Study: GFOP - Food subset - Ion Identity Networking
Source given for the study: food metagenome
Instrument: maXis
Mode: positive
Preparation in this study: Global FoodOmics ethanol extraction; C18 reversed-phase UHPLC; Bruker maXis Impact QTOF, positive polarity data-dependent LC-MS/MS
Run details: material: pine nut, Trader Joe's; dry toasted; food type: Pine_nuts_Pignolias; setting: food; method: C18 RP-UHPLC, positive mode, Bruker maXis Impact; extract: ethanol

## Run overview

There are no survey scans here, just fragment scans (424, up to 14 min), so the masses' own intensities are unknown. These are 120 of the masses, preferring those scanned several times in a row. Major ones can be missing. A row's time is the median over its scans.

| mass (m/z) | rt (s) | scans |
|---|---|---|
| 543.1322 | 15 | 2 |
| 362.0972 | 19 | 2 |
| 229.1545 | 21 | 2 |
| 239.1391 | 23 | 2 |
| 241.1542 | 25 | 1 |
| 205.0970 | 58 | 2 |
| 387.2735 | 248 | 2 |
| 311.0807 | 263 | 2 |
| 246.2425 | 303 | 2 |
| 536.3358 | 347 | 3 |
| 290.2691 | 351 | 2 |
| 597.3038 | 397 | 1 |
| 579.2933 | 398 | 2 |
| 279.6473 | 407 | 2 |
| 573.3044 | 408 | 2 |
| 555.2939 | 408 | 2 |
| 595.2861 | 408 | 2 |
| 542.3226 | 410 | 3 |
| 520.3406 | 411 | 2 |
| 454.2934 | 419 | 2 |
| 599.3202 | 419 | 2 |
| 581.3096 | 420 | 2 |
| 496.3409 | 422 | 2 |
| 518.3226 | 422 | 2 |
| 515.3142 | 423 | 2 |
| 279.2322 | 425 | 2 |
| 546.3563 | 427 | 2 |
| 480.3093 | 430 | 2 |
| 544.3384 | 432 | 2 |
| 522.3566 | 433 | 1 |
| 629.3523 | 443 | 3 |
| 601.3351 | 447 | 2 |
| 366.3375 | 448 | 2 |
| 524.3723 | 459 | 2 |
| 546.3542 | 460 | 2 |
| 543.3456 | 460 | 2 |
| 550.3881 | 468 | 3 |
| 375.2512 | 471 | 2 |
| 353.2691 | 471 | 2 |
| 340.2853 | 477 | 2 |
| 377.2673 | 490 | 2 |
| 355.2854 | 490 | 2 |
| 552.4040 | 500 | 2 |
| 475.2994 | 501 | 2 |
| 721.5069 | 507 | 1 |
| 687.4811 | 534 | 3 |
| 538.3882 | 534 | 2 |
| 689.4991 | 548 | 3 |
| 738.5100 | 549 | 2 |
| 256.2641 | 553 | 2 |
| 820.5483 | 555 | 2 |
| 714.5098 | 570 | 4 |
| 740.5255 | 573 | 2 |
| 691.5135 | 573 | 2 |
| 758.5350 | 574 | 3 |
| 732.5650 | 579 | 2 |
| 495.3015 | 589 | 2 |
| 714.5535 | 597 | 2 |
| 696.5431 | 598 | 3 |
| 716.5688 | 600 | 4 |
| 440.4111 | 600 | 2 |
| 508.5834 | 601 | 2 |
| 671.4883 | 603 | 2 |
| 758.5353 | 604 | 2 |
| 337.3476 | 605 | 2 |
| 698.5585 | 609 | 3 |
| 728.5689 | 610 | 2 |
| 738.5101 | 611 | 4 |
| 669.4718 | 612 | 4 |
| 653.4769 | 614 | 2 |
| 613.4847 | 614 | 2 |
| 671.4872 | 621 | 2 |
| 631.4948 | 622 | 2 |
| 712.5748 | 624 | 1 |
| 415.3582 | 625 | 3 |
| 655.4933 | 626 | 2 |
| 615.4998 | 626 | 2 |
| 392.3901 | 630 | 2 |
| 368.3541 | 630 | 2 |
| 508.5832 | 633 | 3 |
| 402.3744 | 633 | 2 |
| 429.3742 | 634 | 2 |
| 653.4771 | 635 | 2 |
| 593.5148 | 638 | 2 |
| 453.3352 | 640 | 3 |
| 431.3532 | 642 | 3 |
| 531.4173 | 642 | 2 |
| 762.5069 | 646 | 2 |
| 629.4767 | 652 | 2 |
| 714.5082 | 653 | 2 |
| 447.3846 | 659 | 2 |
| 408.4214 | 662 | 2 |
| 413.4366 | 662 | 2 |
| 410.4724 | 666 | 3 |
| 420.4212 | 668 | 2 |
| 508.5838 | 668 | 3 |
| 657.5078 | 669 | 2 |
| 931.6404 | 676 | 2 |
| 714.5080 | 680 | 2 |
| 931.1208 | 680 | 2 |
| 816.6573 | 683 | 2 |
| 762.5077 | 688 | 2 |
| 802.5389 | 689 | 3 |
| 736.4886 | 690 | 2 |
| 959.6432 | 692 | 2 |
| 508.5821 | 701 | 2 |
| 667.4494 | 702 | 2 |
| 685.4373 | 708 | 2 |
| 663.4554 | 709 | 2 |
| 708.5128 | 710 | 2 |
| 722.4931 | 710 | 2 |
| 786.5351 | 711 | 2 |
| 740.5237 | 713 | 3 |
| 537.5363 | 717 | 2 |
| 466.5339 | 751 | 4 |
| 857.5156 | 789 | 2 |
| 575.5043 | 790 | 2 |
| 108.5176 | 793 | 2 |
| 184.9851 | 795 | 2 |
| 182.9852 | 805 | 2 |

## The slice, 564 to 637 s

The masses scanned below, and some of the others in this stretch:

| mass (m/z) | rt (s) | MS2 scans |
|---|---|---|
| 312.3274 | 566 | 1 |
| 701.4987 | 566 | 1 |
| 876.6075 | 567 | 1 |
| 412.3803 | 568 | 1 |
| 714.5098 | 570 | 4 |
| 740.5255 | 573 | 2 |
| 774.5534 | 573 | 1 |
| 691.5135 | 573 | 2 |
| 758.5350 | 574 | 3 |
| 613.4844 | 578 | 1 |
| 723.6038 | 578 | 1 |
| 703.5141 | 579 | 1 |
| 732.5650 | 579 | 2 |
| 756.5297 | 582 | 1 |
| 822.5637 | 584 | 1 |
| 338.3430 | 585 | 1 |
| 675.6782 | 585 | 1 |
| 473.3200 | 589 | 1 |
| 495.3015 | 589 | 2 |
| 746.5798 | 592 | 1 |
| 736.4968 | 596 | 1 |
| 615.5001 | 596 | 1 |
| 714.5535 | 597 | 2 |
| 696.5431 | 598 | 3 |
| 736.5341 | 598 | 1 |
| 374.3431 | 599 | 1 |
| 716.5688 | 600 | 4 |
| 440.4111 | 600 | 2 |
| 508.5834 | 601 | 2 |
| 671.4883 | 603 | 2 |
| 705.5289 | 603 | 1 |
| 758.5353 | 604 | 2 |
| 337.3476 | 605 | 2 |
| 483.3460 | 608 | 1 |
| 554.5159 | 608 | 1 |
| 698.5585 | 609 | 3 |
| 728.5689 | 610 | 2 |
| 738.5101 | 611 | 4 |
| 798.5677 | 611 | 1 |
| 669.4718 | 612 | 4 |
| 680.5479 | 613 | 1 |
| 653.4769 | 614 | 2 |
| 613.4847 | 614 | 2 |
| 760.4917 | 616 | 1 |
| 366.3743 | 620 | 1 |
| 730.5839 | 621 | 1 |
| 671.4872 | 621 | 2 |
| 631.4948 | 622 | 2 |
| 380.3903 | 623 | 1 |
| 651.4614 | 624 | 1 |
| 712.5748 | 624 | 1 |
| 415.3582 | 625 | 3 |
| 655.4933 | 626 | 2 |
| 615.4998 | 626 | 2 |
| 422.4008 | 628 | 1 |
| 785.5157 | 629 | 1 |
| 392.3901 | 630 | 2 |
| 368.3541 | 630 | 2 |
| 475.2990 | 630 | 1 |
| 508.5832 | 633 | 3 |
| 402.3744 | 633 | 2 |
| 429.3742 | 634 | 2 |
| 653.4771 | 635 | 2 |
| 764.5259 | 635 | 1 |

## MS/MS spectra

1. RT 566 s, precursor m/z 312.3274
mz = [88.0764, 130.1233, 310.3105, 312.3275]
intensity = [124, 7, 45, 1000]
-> Ion C20H42NO+, likely [M+H]+ of C20H41NO; structure open. (p = 0.94)

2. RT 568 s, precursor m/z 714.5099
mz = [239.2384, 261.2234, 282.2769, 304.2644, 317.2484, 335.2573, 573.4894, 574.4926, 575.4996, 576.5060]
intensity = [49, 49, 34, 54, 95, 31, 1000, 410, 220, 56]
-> PE 34:3, C39H72NO8P, [M+H]+; phosphatidylethanolamine by its class-specific fragments.

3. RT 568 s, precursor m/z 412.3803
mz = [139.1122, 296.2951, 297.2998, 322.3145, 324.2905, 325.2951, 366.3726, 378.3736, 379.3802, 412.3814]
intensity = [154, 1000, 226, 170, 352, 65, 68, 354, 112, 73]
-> Fragment formulas: 366.3726 C24H48NO+, 324.2905 C20H38NO2+, 296.2951 C19H38NO+, 139.1122 C9H15O+. Ion C25H50NO3+, likely [M+H]+ of C25H49NO3; structure open. (p = 0.92)

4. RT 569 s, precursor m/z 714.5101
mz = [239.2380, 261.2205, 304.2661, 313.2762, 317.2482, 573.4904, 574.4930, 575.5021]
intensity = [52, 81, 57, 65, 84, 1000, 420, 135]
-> [M+H]+ of PE 34:3, C39H72NO8P (rule-based lipid annotation). Sum composition; the individual chains are not resolved.

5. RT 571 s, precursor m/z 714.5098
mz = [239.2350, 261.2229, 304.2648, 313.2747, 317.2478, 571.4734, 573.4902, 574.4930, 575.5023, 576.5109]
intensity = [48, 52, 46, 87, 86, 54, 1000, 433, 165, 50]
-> Lipid: PE 34:3 (C39H72NO8P, [M+H]+). Only the total of carbons and double bonds is known.

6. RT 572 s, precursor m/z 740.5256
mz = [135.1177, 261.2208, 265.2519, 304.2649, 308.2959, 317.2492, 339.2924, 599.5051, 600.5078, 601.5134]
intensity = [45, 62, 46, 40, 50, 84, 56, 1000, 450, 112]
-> PE 36:4, C41H74NO8P, [M+H]+; phosphatidylethanolamine by its class-specific fragments. Only the total of carbons and double bonds is known.

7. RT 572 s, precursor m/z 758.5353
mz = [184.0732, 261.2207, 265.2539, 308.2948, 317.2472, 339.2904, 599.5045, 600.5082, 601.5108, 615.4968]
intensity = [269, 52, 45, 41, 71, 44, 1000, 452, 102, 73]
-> Assigned ions: 599.5045 C39H67O4+, 317.2472 C21H33O2+, 265.2539 C18H33O+, 184.0732 C5H15NO4P+. Best ion formula, uncertain: C41H77NO9P+. (p = 0.80)

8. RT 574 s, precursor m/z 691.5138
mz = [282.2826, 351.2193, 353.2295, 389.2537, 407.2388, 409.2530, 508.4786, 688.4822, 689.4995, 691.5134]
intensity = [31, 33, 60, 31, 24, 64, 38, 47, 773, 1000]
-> Best ion formula, uncertain: C39H72NaO8+. This scan alone may not settle the call.

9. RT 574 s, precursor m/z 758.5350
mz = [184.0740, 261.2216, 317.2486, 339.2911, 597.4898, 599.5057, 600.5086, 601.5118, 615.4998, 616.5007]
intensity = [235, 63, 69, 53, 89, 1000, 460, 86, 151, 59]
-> Fragment formulas: 615.4998 C39H67O5+, 599.5057 C39H67O4+, 597.4898 C39H65O4+, 317.2486 C21H33O2+, 261.2216 C18H29O+, 184.0740 C5H15NO4P+. Best ion formula, uncertain: C41H77NO9P+. (p = 0.80)

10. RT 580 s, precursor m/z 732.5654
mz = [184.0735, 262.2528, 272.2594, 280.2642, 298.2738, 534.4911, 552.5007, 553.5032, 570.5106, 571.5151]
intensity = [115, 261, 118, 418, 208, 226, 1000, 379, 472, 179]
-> Ion C40H78NO10+, likely [M+H]+ of C40H77NO10; structure open. (p = 0.98) Class: Sphingolipids.

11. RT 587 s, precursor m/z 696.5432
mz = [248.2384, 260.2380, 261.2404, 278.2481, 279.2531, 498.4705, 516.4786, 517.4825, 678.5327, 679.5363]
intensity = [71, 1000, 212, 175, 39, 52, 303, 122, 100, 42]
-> Peaks explained: 678.5327 C40H72NO7+, 516.4786 C34H62NO2+, 278.2481 C18H32NO+, 260.2380 C18H30N+. Ion C40H74NO8+, likely [M+H]+ of C40H73NO8; structure open. (p = 0.99) Class: Sphingolipids.

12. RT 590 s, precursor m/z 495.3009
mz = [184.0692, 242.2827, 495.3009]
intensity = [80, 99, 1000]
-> Ion formula C29H45NaO3P+; adduct and structure open. This ion alone may not settle the call.

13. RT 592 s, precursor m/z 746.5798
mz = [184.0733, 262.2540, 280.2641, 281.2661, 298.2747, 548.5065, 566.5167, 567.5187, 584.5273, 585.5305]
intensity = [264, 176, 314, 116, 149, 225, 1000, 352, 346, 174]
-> Losses from the precursor: C6H10O5 to 584.5273, C6H12O6 to 566.5167. Tentatively the lipid HexCer 35:1;O4 (C41H79NO10, [M+H]+). (p = 0.63)

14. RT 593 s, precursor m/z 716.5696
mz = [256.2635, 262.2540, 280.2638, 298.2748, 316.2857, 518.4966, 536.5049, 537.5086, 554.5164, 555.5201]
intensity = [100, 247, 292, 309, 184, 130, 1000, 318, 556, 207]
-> Ion C40H78NO9+, likely [M+H]+ of C40H77NO9; structure open. (p = 0.99) Class: Fatty Acyls.

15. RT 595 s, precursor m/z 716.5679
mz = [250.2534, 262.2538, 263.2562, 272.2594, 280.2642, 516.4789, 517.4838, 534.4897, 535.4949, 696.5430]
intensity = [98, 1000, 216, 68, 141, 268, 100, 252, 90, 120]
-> Ion C40H78NO9+, likely [M+H]+ of C40H77NO9; structure open. (p = 0.92)

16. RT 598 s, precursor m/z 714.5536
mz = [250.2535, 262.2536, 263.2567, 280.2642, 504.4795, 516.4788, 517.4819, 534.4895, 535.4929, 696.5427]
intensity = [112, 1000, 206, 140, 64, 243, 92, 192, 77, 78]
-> Losses from the precursor: C6H12O6 to 534.4895. Tentatively the lipid HexCer 34:2;O3 (C40H75NO9, [M+H]+). (p = 0.53)

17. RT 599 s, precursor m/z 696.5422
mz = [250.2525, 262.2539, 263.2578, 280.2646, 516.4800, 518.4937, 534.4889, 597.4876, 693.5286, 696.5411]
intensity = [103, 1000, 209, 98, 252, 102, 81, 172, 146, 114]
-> Assigned ions: 597.4876 C39H65O4+, 518.4937 C34H64NO2+, 516.4800 C34H62NO2+, 280.2646 C18H34NO+, 262.2539 C18H32N+, 250.2525 C17H32N+. Ion C40H74NO8+, likely [M+H]+ of C40H73NO8; structure open. (p = 0.96) Class: Sphingolipids.

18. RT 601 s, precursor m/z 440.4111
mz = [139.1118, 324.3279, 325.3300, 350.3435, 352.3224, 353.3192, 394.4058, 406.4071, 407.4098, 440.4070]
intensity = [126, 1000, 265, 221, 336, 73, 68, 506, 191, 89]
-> Assigned ions: 394.4058 C26H52NO+, 352.3224 C22H42NO2+, 350.3435 C23H44NO+, 324.3279 C21H42NO+, 139.1118 C9H15O+. Ion C27H54NO3+, likely [M+H]+ of C27H53NO3; structure open. (p = 0.82)

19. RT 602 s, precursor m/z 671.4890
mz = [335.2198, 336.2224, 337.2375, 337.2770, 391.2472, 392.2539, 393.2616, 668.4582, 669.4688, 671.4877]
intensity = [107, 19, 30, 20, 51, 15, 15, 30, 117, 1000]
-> Peaks explained: 393.2616 C21H38NaO5+, 391.2472 C21H36NaO5+, 337.2375 C20H33O4+, 335.2198 C18H32NaO4+. Best ion formula, uncertain: C39H68NaO7+. (p = 0.66)

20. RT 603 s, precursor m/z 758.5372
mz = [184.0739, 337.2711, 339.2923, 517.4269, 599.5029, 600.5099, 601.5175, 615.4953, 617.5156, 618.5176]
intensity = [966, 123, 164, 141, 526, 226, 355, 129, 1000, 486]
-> Ion formula C41H77NO9P+; adduct and structure open. (p = 0.98)

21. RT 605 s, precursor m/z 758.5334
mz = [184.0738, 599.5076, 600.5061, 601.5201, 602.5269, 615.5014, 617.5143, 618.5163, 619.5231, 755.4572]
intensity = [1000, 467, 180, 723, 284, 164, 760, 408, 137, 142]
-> Losses from the precursor: C2H8NO4P to 617.5143. Best ion formula, uncertain: C41H77NO9P+. (p = 0.86) Class: Glycerophospholipids.

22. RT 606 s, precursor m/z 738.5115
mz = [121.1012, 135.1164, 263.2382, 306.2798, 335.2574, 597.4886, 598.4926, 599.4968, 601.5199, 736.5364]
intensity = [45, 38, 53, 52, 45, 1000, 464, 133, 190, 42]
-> Level 3: PE 36:5 | C41H72NO8P | [M+H]+. Only the total of carbons and double bonds is known.

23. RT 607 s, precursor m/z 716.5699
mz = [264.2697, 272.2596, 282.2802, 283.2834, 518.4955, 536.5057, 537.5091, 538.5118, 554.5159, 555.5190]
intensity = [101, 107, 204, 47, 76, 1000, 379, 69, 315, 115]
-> Ion C40H78NO9+, likely [M+H]+ of C40H77NO9; structure open. (p = 0.99) Class: Sphingolipids.

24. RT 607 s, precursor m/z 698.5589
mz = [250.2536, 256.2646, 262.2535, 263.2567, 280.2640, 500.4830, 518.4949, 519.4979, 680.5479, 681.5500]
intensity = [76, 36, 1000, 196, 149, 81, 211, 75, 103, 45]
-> Ion C40H76NO8+, likely [M+H]+ of C40H75NO8; structure open. (p = 0.99) Class: Sphingolipids.

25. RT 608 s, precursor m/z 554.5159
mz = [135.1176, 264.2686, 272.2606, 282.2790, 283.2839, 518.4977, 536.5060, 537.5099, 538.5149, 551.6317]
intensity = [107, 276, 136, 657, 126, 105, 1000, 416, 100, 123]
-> Losses from the precursor: H2O to 536.5060. Best ion formula, uncertain: C34H68NO4+. This spectrum alone may not be enough to confirm it. (p = 0.51)

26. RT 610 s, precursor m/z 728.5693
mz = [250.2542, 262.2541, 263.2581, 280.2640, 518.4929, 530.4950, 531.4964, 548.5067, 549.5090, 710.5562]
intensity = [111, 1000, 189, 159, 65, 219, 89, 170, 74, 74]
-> Ion C41H78NO9+, likely [M+H]+ of C41H77NO9; structure open. (p = 1.00) Class: Sphingolipids.

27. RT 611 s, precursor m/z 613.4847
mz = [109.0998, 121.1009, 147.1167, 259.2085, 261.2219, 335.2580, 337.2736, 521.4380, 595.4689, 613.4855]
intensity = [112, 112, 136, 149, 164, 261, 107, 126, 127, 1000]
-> Ion C39H65O5+, likely [M+H]+ of C39H64O5; structure open.

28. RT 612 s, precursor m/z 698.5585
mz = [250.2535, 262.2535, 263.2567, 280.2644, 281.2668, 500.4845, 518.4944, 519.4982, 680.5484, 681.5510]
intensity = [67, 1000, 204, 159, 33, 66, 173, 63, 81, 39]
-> Assigned ions: 518.4944 C34H64NO2+, 262.2535 C18H32N+. Ion C40H76NO8+, likely [M+H]+ of C40H75NO8; structure open. (p = 0.99)

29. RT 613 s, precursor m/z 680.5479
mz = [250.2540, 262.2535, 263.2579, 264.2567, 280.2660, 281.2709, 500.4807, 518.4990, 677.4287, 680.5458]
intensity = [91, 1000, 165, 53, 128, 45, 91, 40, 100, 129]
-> Comes out with scan 24, and together they fit one molecule, C40H75NO8, as [M+H]+ there and [M+H-H2O]+ here. The ion is then C40H74NO7+.

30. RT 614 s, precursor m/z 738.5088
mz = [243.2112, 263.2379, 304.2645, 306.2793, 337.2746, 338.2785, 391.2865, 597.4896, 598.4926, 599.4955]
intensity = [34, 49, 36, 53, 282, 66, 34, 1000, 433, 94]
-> [M+H]+ of PE 36:5, C41H72NO8P (rule-based lipid annotation).

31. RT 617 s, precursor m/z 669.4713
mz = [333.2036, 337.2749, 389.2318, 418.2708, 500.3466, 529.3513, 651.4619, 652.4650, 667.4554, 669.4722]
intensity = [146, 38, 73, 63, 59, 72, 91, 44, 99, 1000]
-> Losses from the precursor: H2O to 651.4619.

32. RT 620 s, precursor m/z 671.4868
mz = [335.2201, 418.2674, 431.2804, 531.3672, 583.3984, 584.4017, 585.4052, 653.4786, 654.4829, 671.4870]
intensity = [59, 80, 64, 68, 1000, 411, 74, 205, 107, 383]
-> Losses from the precursor: H2O to 653.4786. Best ion formula, uncertain: C39H68NaO7+.

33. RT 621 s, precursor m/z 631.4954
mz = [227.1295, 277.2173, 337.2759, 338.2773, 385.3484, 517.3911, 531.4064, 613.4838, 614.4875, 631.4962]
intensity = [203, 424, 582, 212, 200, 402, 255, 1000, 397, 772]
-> Ion formula C39H67O6+; adduct and structure open. (p = 0.90)

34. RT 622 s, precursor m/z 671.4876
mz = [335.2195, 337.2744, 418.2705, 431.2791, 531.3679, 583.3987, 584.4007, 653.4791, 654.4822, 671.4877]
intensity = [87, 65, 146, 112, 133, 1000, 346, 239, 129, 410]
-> Losses from the precursor: H2O to 653.4791. Assigned ions: 653.4791 C39H66NaO6+, 583.3987 C34H56NaO6+, 337.2744 C21H37O3+, 335.2195 C18H32NaO4+. Best ion formula, uncertain: C39H68NaO7+.

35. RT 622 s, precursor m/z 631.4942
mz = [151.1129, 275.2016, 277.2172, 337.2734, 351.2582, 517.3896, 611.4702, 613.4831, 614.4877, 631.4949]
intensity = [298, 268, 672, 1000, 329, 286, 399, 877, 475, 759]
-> Losses from the precursor: H2O to 613.4831. Best ion formula, uncertain: C39H67O6+.

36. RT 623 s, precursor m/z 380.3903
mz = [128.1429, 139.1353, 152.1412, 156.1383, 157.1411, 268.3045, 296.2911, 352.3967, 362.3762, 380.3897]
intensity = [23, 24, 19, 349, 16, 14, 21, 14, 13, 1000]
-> Ion formula C25H50NO+; adduct and structure open. This scan alone may not settle the call. (p = 0.90)

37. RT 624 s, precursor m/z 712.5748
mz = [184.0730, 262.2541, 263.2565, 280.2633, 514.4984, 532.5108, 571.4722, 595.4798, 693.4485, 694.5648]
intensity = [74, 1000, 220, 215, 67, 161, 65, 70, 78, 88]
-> Losses from the precursor: C6H12O6 to 532.5108. Tentatively the lipid HexCer 35:2;O2 (C41H77NO8, [M+H]+). (p = 0.57)

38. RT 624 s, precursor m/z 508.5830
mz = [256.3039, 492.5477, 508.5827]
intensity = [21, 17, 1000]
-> Best ion formula, uncertain: C35H74N+. This scan alone may not settle the call.

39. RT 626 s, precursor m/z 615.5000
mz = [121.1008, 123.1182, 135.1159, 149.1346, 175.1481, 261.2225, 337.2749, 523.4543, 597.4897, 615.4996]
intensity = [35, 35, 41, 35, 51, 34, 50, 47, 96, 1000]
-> Fragment formulas: 597.4897 C39H65O4+, 523.4543 C36H59O2+, 337.2749 C21H37O3+, 261.2225 C18H29O+, 175.1481 C13H19+, 121.1008 C9H13+. Ion C39H67O5+, likely [M+H]+ of C39H66O5; structure open. (p = 0.91) Class: Glycerolipids.

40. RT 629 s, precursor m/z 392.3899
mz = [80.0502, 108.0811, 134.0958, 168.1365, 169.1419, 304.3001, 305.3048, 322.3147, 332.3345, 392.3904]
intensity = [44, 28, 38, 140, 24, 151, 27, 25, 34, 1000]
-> Small ions: 108.0811 C7H10N+, 80.0502 C5H6N+.

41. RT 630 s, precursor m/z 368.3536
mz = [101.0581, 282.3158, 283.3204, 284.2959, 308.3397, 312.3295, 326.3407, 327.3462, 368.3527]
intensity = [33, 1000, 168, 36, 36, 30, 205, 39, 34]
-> Best ion formula, uncertain: C23H46NO2+. This scan alone may not settle the call. (p = 0.82)

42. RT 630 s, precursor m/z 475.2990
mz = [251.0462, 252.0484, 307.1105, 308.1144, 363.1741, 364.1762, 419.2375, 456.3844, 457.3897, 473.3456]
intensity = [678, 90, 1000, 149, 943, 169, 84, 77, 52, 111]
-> Ion C28H44O4P+, likely [M+H]+ of C28H43O4P; structure open. (p = 0.90) Class: Organic phosphoric acids and derivatives.

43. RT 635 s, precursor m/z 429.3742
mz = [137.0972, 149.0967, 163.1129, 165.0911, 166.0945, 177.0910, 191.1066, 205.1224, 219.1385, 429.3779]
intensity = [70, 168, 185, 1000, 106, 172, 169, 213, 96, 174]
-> Assigned ions: 205.1224 C13H17O2+, 191.1066 C12H15O2+, 177.0910 C11H13O2+, 165.0911 C10H13O2+, 163.1129 C11H15O+, 149.0967 C10H13O+. Ion formula C29H49O2+; adduct and structure open. (p = 0.99).
Structure candidates, most likely first:
- Cc1c(C)c2c(c(C)c1O)C=CC(C)(CCCC(C)CCCC(C)CCCC(C)C)O2 as [M+H]+ 0.12
- Tocopherylquinone, CC1=C(C)C(=O)C(CCC(C)(O)CCCC(C)CCCC(C)CCCC(C)C)=C(C)C1=O as [M+H-H2O]+ 0.09
- Cc1c(C)c2c(c(C)c1O)CCC(C)(CCCC(C)CCCC(C)CCCC(C)(C)O)O2 as [M+H-H2O]+ 0.04
- 13-hydroxy-alpha-tocopherol, Cc1c(C)c2c(c(C)c1O)CCC(C)(CCCC(C)CCCC(C)CCCC(C)CO)O2 as [M+H-H2O]+ 0.03
- not listed 0.72

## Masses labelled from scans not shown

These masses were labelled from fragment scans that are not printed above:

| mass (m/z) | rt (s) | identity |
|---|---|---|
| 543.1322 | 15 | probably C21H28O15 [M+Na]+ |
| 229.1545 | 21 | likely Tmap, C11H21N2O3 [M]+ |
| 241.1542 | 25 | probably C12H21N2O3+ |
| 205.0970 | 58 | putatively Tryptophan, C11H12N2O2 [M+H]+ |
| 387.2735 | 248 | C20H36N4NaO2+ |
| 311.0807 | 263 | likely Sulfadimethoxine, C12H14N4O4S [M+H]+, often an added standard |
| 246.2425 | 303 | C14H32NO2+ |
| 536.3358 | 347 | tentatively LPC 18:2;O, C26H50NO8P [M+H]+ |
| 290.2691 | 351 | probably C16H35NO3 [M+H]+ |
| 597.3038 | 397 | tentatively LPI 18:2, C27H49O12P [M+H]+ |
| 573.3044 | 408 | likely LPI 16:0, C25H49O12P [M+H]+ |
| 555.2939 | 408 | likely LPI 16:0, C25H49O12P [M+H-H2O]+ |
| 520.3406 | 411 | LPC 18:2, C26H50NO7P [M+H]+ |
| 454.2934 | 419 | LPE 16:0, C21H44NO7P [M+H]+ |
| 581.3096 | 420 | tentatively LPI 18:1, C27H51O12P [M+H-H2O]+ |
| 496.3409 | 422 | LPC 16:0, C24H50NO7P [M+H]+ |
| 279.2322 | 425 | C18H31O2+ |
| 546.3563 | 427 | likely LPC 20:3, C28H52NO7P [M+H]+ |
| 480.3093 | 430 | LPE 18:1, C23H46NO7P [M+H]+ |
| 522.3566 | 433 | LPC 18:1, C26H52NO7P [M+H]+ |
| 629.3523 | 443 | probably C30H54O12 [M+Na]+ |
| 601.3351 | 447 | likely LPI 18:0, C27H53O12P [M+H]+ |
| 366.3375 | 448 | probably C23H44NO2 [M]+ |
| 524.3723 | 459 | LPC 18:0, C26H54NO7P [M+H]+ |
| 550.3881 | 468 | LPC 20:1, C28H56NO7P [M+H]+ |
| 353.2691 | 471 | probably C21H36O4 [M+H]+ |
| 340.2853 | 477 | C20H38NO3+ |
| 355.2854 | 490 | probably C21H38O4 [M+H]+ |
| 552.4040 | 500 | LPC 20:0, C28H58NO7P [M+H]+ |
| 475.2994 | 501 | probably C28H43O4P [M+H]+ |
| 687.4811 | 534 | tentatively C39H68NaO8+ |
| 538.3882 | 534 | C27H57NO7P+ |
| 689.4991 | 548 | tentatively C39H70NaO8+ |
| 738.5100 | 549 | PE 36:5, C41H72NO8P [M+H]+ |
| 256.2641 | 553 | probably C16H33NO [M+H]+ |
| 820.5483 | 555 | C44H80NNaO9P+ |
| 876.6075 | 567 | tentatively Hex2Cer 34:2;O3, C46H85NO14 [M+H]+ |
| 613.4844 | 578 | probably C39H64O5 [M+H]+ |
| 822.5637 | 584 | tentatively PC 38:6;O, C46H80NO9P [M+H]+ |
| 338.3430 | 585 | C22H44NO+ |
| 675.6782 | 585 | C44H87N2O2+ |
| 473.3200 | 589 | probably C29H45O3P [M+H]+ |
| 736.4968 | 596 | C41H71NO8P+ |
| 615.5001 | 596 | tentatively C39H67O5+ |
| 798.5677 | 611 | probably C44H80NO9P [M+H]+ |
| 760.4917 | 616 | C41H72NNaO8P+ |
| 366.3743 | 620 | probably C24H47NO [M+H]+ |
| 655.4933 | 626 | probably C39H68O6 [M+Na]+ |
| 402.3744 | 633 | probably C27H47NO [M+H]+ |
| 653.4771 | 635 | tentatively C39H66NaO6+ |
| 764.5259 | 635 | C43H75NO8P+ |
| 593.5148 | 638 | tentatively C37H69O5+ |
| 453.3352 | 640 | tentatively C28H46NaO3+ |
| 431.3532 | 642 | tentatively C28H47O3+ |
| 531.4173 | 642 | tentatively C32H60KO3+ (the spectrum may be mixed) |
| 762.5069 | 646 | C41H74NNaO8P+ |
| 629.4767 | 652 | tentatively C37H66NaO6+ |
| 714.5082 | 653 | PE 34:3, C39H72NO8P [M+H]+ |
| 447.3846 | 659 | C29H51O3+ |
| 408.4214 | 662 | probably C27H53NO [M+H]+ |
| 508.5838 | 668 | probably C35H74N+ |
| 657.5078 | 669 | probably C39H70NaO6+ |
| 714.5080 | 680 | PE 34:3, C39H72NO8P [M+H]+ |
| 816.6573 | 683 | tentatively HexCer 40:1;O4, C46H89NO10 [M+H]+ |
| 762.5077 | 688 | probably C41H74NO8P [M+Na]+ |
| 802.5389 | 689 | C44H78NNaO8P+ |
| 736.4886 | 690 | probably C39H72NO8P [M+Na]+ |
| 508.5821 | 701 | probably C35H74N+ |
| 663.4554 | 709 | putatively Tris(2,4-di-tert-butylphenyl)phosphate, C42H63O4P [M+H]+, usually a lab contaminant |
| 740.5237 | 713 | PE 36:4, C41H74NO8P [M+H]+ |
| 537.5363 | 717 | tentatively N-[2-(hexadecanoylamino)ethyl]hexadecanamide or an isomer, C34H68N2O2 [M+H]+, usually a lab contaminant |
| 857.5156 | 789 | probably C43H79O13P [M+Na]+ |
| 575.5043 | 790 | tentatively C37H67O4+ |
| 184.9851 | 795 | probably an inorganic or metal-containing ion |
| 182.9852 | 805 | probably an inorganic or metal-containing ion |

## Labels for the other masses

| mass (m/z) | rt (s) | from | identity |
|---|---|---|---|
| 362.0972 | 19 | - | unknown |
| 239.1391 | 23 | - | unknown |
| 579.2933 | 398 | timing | probably [M+H-H2O]+ of the molecule that gives 597.3038 (tentatively LPI 18:2) |
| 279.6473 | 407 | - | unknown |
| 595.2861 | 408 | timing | probably [M+Na]+ of the molecule that gives 573.3044 (likely LPI 16:0) |
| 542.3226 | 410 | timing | probably [M+Na]+ of the molecule that gives 520.3406 (LPC 18:2) |
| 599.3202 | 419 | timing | probably [M+H]+ of the molecule that gives 581.3096 (tentatively LPI 18:1) |
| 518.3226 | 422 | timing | probably [M+Na]+ of the molecule that gives 496.3409 (LPC 16:0) |
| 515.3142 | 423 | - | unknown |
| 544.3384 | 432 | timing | probably [M+Na]+ of the molecule that gives 522.3566 (LPC 18:1) |
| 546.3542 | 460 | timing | probably [M+Na]+ of the molecule that gives 524.3723 (LPC 18:0) |
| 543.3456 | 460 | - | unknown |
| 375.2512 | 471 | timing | probably [M+Na]+ of the molecule that gives 353.2691 (C21H36O4) |
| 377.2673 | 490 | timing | probably [M+Na]+ of the molecule that gives 355.2854 (C21H38O4) |
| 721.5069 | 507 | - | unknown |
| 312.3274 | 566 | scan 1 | probably C20H41NO [M+H]+ |
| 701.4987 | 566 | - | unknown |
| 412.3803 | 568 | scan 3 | probably C25H49NO3 [M+H]+ |
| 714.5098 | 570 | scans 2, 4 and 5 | PE 34:3, C39H72NO8P [M+H]+ |
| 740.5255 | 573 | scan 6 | PE 36:4, C41H74NO8P [M+H]+ |
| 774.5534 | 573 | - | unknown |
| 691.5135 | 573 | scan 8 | tentatively C39H72NaO8+ |
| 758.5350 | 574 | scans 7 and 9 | tentatively C41H77NO9P+ |
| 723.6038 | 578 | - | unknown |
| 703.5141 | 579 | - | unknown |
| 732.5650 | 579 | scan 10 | probably C40H77NO10 [M+H]+ |
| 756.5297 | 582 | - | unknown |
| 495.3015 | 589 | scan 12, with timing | probably [M+Na]+ of the molecule that gives 473.3200 (C29H45O3P) |
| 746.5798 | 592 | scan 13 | tentatively HexCer 35:1;O4, C41H79NO10 [M+H]+ |
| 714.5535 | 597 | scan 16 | tentatively HexCer 34:2;O3, C40H75NO9 [M+H]+ |
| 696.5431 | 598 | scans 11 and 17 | probably C40H73NO8 [M+H]+ |
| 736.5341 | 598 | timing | probably [M+Na]+ of the molecule that gives 714.5535 (tentatively HexCer 34:2;O3) |
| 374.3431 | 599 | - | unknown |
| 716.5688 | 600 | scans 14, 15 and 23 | probably C40H77NO9 [M+H]+ |
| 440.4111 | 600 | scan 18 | probably C27H53NO3 [M+H]+ |
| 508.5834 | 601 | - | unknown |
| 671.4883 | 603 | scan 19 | tentatively C39H68NaO7+ |
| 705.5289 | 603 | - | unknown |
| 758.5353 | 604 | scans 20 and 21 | C41H77NO9P+ |
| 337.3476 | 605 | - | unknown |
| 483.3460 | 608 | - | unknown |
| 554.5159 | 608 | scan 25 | tentatively C34H68NO4+ |
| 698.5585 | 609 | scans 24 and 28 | probably C40H75NO8 [M+H]+ |
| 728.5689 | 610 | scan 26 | probably C41H77NO9 [M+H]+ |
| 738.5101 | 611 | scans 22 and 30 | PE 36:5, C41H72NO8P [M+H]+ |
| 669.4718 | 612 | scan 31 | unknown |
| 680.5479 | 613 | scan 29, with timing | probably [M+H-H2O]+ of the molecule that gives 698.5585 (C40H75NO8) |
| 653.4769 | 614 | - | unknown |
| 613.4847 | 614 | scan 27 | probably C39H64O5 [M+H]+ |
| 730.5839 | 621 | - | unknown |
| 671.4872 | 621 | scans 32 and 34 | tentatively C39H68NaO7+ |
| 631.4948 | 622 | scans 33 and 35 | C39H67O6+ |
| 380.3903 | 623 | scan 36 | probably C25H50NO+ |
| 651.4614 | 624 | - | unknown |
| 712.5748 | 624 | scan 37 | tentatively HexCer 35:2;O2, C41H77NO8 [M+H]+ |
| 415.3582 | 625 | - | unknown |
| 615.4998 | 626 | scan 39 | probably C39H66O5 [M+H]+ |
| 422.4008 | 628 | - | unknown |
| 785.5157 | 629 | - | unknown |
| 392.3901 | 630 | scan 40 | unknown |
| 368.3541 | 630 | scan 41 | tentatively C23H46NO2+ |
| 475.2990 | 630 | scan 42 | probably C28H43O4P [M+H]+ |
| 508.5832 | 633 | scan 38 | tentatively C35H74N+ |
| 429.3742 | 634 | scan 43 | C29H49O2+ |
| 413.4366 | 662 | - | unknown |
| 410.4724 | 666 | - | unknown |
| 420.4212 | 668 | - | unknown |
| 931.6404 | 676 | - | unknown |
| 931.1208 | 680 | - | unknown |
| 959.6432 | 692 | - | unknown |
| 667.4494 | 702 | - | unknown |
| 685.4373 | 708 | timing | probably [M+Na]+ of the molecule that gives 663.4554 (putatively Tris(2,4-di-tert-butylphenyl)phosphate), usually a lab contaminant |
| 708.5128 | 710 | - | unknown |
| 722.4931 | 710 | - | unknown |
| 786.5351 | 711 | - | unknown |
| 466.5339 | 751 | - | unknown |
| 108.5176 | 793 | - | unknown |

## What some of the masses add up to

- At 397 s, 2 masses probably come from one molecule, tentatively LPI 18:2 (C27H49O12P): 597.3038 [M+H]+ and 579.2933 [M+H-H2O]+.
- At 408 s, 2 masses probably come from one molecule, likely LPI 16:0 (C25H49O12P): 573.3044 [M+H]+ and 595.2861 [M+Na]+.
- At 411 s, 2 masses probably come from one molecule, LPC 18:2 (C26H50NO7P): 520.3406 [M+H]+ and 542.3226 [M+Na]+.
- At 420 s, 2 masses probably come from one molecule, tentatively LPI 18:1 (C27H51O12P): 581.3096 [M+H-H2O]+ and 599.3202 [M+H]+.
- At 422 s, 2 masses probably come from one molecule, LPC 16:0 (C24H50NO7P): 496.3409 [M+H]+ and 518.3226 [M+Na]+.
- At 433 s, 2 masses probably come from one molecule, LPC 18:1 (C26H52NO7P): 522.3566 [M+H]+ and 544.3384 [M+Na]+.
- At 459 s, 2 masses probably come from one molecule, LPC 18:0 (C26H54NO7P): 524.3723 [M+H]+ and 546.3542 [M+Na]+.
- At 471 s, 2 masses probably come from one molecule, C21H36O4: 353.2691 [M+H]+ and 375.2512 [M+Na]+.
- At 490 s, 2 masses probably come from one molecule, C21H38O4: 355.2854 [M+H]+ and 377.2673 [M+Na]+.
- At 589 s, 2 masses probably come from one molecule, C29H45O3P: 473.3200 [M+H]+ and 495.3015 [M+Na]+.
- At 597 s, 2 masses probably come from one molecule, tentatively HexCer 34:2;O3 (C40H75NO9): 714.5535 [M+H]+ and 736.5341 [M+Na]+.
- At 609 s, 2 masses probably come from one molecule, C40H75NO8: 698.5585 [M+H]+ and 680.5479 [M+H-H2O]+.
- At 709 s, 2 masses probably come from one molecule, putatively Tris(2,4-di-tert-butylphenyl)phosphate (C42H63O4P), usually a lab contaminant: 663.4554 [M+H]+ and 685.4373 [M+Na]+.